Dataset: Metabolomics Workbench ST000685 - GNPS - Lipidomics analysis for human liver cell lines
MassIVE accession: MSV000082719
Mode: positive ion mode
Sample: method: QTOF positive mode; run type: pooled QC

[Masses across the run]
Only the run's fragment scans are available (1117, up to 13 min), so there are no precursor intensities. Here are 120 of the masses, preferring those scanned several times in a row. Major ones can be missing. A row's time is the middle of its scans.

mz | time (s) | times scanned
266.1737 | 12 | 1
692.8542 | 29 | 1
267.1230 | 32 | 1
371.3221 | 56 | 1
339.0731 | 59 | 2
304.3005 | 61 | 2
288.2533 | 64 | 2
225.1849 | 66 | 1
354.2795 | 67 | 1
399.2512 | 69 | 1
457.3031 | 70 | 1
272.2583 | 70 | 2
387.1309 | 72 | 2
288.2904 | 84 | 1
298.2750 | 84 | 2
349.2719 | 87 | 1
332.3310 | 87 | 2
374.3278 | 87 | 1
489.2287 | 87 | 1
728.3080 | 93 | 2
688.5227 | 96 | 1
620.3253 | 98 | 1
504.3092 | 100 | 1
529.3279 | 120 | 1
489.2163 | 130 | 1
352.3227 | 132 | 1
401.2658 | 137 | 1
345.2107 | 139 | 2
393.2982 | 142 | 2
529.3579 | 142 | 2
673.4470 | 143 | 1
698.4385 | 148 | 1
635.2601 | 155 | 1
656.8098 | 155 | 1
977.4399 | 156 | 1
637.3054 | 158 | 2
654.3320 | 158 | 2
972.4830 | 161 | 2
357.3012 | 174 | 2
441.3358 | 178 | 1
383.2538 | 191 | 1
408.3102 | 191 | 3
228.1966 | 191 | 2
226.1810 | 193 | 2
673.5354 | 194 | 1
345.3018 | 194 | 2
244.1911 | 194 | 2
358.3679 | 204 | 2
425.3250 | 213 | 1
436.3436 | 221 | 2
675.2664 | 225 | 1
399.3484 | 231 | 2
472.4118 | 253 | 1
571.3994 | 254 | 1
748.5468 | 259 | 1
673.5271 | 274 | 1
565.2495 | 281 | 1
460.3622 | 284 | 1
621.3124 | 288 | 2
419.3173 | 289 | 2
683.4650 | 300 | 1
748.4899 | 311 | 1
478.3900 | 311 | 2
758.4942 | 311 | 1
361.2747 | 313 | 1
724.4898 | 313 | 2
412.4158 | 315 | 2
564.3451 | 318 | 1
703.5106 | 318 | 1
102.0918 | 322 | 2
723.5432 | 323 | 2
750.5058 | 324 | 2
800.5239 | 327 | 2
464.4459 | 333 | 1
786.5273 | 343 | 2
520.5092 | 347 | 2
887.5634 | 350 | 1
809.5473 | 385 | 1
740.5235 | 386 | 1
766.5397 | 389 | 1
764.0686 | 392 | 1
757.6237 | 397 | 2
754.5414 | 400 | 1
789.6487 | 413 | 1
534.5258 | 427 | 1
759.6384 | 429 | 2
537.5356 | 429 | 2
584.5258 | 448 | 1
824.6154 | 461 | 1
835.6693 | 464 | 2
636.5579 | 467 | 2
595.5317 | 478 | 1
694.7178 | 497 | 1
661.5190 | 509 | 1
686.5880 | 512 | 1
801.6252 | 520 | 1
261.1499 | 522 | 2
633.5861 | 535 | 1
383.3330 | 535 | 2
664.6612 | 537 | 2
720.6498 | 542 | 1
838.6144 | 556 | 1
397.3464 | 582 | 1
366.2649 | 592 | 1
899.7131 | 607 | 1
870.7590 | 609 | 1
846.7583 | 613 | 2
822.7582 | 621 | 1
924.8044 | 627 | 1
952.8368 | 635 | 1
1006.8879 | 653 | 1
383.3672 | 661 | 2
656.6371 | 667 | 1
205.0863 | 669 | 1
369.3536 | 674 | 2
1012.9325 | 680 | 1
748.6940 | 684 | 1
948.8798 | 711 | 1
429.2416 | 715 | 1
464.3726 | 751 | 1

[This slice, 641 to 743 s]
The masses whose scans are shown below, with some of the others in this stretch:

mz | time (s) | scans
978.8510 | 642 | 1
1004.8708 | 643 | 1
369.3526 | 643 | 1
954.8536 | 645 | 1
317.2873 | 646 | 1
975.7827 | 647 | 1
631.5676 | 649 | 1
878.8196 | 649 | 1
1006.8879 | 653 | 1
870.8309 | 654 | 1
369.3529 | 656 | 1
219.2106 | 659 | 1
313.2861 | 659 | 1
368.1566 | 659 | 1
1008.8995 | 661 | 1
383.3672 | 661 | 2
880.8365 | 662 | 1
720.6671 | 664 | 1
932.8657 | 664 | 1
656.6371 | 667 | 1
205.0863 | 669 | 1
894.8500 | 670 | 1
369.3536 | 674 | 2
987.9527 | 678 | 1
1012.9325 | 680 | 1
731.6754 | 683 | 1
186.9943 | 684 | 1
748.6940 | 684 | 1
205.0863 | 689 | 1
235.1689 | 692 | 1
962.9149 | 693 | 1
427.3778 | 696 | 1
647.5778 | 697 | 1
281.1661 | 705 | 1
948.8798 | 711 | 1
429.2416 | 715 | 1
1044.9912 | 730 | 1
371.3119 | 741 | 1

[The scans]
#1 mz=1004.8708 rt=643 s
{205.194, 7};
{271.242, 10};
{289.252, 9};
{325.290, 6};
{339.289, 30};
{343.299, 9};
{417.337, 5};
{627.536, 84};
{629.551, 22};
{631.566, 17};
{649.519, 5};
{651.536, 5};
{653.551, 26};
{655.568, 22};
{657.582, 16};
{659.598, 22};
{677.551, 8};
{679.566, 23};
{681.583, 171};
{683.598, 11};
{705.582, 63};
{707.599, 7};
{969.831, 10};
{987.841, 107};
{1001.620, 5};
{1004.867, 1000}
[M+NH4]+ of TG 62:8, C65H110O6 (rule-based lipid annotation). Only the total of carbons and double bonds is known.
Peak assignments: 271.242 = C20H31+; 289.252 = C20H33O+; 339.289 = C21H39O3+; 343.299 = C24H39O+; 627.536 = C41H71O4+; 629.551 = C41H73O4+; 631.566 = C41H75O4+; 653.551 = C43H73O4+; 655.568 = C43H75O4+; 657.582 = C43H77O4+; 659.598 = C43H79O4+; 677.551 = C45H73O4+; 679.566 = C45H75O4+; 681.583 = C45H77O4+; 683.598 = C45H79O4+; 705.582 = C47H77O4+; 969.831 = C65H109O5+; 987.841 = C65H111O6+; 1004.867 = C65H114NO6+ precursor

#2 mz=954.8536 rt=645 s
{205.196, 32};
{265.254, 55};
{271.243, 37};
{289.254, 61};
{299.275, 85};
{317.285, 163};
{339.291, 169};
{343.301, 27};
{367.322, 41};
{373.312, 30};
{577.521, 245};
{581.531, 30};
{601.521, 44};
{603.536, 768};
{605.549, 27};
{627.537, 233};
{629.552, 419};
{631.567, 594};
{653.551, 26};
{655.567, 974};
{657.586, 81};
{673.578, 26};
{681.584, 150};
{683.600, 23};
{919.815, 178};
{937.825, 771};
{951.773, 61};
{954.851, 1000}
Ion formula C61H112NO6+; adduct and structure open. Confidence 0.98. Class: Glycerolipids.
Peak assignments: 265.254 = C18H33O+; 289.254 = C20H33O+; 299.275 = C22H35+; 317.285 = C22H37O+; 339.291 = C21H39O3+; 367.322 = C23H43O3+; 601.521 = C39H69O4+; 603.536 = C39H71O4+; 627.537 = C41H71O4+; 629.552 = C41H73O4+; 631.567 = C41H75O4+; 655.567 = C43H75O4+; 681.584 = C45H77O4+; 919.815 = C61H107O5+; 937.825 = C61H109O6+; 954.851 = C61H112NO6+ precursor

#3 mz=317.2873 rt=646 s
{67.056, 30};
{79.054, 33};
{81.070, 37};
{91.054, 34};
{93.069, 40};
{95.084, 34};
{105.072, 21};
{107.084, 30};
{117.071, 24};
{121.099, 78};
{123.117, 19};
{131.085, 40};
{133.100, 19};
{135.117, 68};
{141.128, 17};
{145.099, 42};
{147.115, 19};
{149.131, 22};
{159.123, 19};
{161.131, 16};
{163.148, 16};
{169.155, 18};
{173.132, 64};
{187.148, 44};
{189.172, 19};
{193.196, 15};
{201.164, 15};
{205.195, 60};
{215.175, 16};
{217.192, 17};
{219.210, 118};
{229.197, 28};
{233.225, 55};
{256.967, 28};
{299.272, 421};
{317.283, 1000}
Ion C22H37O+, likely [M+H-H2O]+ of C22H38O2; structure open. Confidence 0.79.
Peak assignments: 79.054 = C6H7+; 81.070 = C6H9+; 91.054 = C7H7+; 93.069 = C7H9+; 123.117 = C9H15+; 131.085 = C10H11+; 133.100 = C10H13+; 135.117 = C10H15+; 149.131 = C11H17+; 173.132 = C13H17+; 187.148 = C14H19+; 205.195 = C15H25+; 219.210 = C16H27+; 233.225 = C17H29+; 299.272 = C22H35+; 317.283 = C22H37O+ precursor

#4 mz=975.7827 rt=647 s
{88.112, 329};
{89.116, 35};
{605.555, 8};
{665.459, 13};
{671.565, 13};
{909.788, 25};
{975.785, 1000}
Tentative composition C61H108KO6+. This ion alone may not settle the call.

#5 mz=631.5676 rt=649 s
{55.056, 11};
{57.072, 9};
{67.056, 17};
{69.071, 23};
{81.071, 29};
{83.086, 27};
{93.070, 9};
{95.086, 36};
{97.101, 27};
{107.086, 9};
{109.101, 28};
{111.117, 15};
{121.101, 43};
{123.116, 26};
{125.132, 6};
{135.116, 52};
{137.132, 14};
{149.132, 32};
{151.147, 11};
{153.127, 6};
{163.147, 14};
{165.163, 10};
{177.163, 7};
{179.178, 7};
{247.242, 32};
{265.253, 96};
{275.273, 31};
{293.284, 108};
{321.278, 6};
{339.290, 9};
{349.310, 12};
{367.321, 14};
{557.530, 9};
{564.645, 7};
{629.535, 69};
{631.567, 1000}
Tentative composition C41H75O4+.
Peak assignments: 81.071 = C6H9+; 83.086 = C6H11+; 93.070 = C7H9+; 95.086 = C7H11+; 97.101 = C7H13+; 107.086 = C8H11+; 109.101 = C8H13+; 111.117 = C8H15+; 121.101 = C9H13+; 123.116 = C9H15+; 125.132 = C9H17+; 135.116 = C10H15+; 137.132 = C10H17+; 149.132 = C11H17+; 151.147 = C11H19+; 153.127 = C10H17O+; 163.147 = C12H19+; 165.163 = C12H21+; 177.163 = C13H21+; 179.178 = C13H23+; 247.242 = C18H31+; 265.253 = C18H33O+; 275.273 = C20H35+; 293.284 = C20H37O+; 321.278 = C21H37O2+; 339.290 = C21H39O3+; 349.310 = C23H41O2+; 367.321 = C23H43O3+; 557.530 = C38H69O2+; 631.567 = C41H75O4+ precursor

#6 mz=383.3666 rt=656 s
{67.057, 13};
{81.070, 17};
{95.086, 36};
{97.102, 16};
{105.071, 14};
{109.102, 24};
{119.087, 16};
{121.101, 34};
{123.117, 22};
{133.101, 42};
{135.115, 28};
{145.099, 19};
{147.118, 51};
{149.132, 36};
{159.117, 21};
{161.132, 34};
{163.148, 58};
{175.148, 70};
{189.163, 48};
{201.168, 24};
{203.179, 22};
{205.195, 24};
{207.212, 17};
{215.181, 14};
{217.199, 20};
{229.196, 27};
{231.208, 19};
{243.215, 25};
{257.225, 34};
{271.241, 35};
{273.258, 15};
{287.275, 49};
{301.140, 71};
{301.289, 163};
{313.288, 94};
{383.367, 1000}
Tentative composition C28H47+. This scan alone may not settle the call. Confidence 0.70.
Peak assignments: 81.070 = C6H9+; 95.086 = C7H11+; 97.102 = C7H13+; 105.071 = C8H9+; 109.102 = C8H13+; 121.101 = C9H13+; 123.117 = C9H15+; 133.101 = C10H13+; 147.118 = C11H15+; 149.132 = C11H17+; 159.117 = C12H15+; 161.132 = C12H17+; 163.148 = C12H19+; 175.148 = C13H19+; 189.163 = C14H21+; 203.179 = C15H23+; 205.195 = C15H25+; 229.196 = C17H25+; 257.225 = C19H29+; 271.241 = C20H31+; 273.258 = C20H33+; 287.275 = C21H35+; 301.289 = C22H37+; 313.288 = C23H37+; 383.367 = C28H47+ precursor

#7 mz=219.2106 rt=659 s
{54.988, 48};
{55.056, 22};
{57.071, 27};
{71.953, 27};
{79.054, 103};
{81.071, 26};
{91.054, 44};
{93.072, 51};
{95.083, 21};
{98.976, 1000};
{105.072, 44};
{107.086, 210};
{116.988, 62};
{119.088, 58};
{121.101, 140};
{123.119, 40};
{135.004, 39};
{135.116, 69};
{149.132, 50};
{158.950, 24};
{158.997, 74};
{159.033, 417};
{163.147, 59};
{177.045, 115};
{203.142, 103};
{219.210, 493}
Tentative composition C16H27+. The call may need more than this one scan. Some main peaks are unassigned, so the spectrum may be mixed.

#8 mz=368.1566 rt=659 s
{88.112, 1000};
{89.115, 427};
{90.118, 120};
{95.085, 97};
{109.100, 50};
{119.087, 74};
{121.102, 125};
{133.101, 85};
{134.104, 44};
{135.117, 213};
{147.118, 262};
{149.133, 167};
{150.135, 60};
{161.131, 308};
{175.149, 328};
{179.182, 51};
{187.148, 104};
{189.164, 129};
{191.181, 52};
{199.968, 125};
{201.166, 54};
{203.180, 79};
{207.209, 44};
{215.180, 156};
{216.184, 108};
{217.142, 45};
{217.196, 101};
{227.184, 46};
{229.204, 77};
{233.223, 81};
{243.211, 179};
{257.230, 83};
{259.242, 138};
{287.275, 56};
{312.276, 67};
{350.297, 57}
Fragments with one fitting formula: 149.133 C11H17+, 147.118 C11H15+, 135.117 C10H15+, 133.101 C10H13+, 121.102 C9H13+, 88.112 C5H14N+.

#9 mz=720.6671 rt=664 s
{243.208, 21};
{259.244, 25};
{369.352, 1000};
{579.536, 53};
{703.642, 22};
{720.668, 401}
Lipid: CE 22:3 (C49H82O2, [M+NH4]+).
Peak assignments: 369.352 = C27H45+; 720.668 = C49H86NO2+ precursor

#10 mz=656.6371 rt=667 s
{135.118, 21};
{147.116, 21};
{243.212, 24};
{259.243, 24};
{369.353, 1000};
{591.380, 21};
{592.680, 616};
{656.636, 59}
[M+NH4]+ of CE 17:0, C44H78O2 (rule-based lipid annotation).
Peak assignments: 369.353 = C27H45+; 656.636 = C44H82NO2+ precursor

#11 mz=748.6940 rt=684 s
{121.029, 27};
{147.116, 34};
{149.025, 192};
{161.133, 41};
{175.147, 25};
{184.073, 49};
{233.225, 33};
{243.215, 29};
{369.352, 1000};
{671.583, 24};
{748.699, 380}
Tentatively the lipid CE 24:3 (C51H86O2, [M+NH4]+). Confidence 0.78.
Peak assignments: 161.133 = C12H17+; 369.352 = C27H45+; 748.699 = C51H90NO2+ precursor

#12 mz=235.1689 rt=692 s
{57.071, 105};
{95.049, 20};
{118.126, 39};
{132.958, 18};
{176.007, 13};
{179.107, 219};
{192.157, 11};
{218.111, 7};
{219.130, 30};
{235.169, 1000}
[M+H]+ of C15H22O2; best candidate, uncertain: 3,5-Ditert-butyl-4-hydroxybenzaldehyde, CC(C)(C)c1cc(C=O)cc(C(C)(C)C)c1O. Confidence 0.58.
Peak assignments: 57.071 = C4H9+; 95.049 = C6H7O+; 179.107 = C11H15O2+; 235.169 = C15H23O2+ precursor
Chance of each structure for C15H22O2 [M+H]+: 3,5-Ditert-butyl-4-hydroxybenzaldehyde, CC(C)(C)c1cc(C=O)cc(C(C)(C)C)c1O (58%); 3,5-Di-tert-butylsalicylaldehyde, CC(C)(C)c1cc(C=O)c(O)c(C(C)(C)C)c1 (19%); not listed (23%)

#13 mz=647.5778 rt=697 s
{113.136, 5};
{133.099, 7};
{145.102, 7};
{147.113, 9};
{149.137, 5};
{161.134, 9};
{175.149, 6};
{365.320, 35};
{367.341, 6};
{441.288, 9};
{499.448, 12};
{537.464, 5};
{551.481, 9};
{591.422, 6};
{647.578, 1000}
Ion formula C45H75O2+; adduct and structure open. Confidence 0.90. Class: Steroids and steroid derivatives.
Peak assignments: 145.102 = C11H13+; 175.149 = C13H19+; 365.320 = C27H41+; 499.448 = C34H59O2+; 537.464 = C37H61O2+; 551.481 = C38H63O2+; 647.578 = C45H75O2+ precursor

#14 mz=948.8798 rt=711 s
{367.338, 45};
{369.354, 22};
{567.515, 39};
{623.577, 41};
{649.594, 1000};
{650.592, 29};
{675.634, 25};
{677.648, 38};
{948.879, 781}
Tentative composition C63H114NO4+. Confidence 0.66.
Peak assignments: 367.338 = C27H43+; 623.577 = C43H75O2+; 649.594 = C45H77O2+; 948.879 = C63H114NO4+ precursor
Chance of each structure for C63H110O4 [M+NH4]+: CCCCCCCCC=CCCCCCCCC(=O)OCC(C)CCCC(C)C1CCC2C3CC=C4CC(OC(=O)CCCCCCCC=CCCCCCCCC)CCC4(C)C3CCC12C (in silico) (7%); CCCCCCCCC=CCCCCCCCC(=O)OC1CCC2(C)C(=CCC3C2CCC2(C)C(C(C)CCC(OC(=O)CCCCCCCC=CCCCCCCCC)C(C)C)CCC32)C1 (in silico) (3%); not listed (90%)

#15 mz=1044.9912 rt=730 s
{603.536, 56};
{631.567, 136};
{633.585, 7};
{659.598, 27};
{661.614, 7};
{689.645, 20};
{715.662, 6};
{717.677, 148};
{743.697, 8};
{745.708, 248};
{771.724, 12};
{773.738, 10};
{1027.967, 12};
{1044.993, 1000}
Tentative composition C67H130NO6+.
Peak assignments: 603.536 = C39H71O4+; 631.567 = C41H75O4+; 659.598 = C43H79O4+; 689.645 = C45H85O4+; 717.677 = C47H89O4+; 745.708 = C49H93O4+; 771.724 = C51H95O4+; 773.738 = C51H97O4+; 1027.967 = C67H127O6+; 1044.993 = C67H130NO6+ precursor

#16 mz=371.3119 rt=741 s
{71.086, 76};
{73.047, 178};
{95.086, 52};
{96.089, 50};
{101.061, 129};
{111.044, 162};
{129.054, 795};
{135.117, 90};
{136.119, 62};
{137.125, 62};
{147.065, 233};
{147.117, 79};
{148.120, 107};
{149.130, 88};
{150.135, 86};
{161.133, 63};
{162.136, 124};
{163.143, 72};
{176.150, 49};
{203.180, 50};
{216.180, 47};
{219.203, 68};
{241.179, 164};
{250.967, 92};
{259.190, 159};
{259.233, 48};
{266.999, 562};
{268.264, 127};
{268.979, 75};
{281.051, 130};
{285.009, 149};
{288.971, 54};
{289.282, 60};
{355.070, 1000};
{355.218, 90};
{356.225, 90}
Fragments with one fitting formula: 163.143 C7H19N2O2+, 161.133 C12H17+, 147.117 C11H15+, 135.117 C10H15+, 95.086 C7H11+, 71.086 C5H11+.

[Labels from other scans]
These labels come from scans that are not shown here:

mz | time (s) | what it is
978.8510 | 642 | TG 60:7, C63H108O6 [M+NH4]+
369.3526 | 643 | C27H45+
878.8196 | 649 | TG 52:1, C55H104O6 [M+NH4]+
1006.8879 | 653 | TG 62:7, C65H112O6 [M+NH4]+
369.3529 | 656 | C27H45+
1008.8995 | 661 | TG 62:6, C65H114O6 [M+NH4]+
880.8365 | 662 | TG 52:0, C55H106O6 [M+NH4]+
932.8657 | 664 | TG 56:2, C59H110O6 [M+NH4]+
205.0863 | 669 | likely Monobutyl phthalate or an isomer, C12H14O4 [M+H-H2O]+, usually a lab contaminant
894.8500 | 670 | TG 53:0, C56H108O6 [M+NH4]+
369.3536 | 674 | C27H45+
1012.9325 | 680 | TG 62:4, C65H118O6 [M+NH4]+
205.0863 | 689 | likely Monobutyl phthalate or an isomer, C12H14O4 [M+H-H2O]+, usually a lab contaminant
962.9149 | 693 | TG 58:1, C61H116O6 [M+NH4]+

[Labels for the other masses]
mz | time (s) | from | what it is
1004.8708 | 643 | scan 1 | TG 62:8, C65H110O6 [M+NH4]+
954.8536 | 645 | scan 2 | C61H112NO6+
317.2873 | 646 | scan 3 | probably C22H38O2 [M+H-H2O]+
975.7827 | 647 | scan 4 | tentatively C61H108KO6+
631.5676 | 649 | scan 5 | tentatively C41H75O4+
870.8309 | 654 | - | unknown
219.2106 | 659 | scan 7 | tentatively C16H27+ (the spectrum may be mixed)
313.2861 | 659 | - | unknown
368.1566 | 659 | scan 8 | unknown
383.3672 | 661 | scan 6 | tentatively C28H47+
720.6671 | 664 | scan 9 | CE 22:3, C49H82O2 [M+NH4]+
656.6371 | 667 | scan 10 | CE 17:0, C44H78O2 [M+NH4]+
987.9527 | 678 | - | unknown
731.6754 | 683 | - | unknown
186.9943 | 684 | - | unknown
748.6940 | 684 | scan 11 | tentatively CE 24:3, C51H86O2 [M+NH4]+
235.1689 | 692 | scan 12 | tentatively 3,5-Ditert-butyl-4-hydroxybenzaldehyde, C15H22O2 [M+H]+, usually a lab contaminant
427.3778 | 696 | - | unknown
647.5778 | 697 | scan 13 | C45H75O2+
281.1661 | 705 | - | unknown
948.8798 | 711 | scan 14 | tentatively C63H114NO4+
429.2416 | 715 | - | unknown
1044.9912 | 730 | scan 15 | tentatively C67H130NO6+
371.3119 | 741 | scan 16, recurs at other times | unknown (perhaps background, or a peak's tail)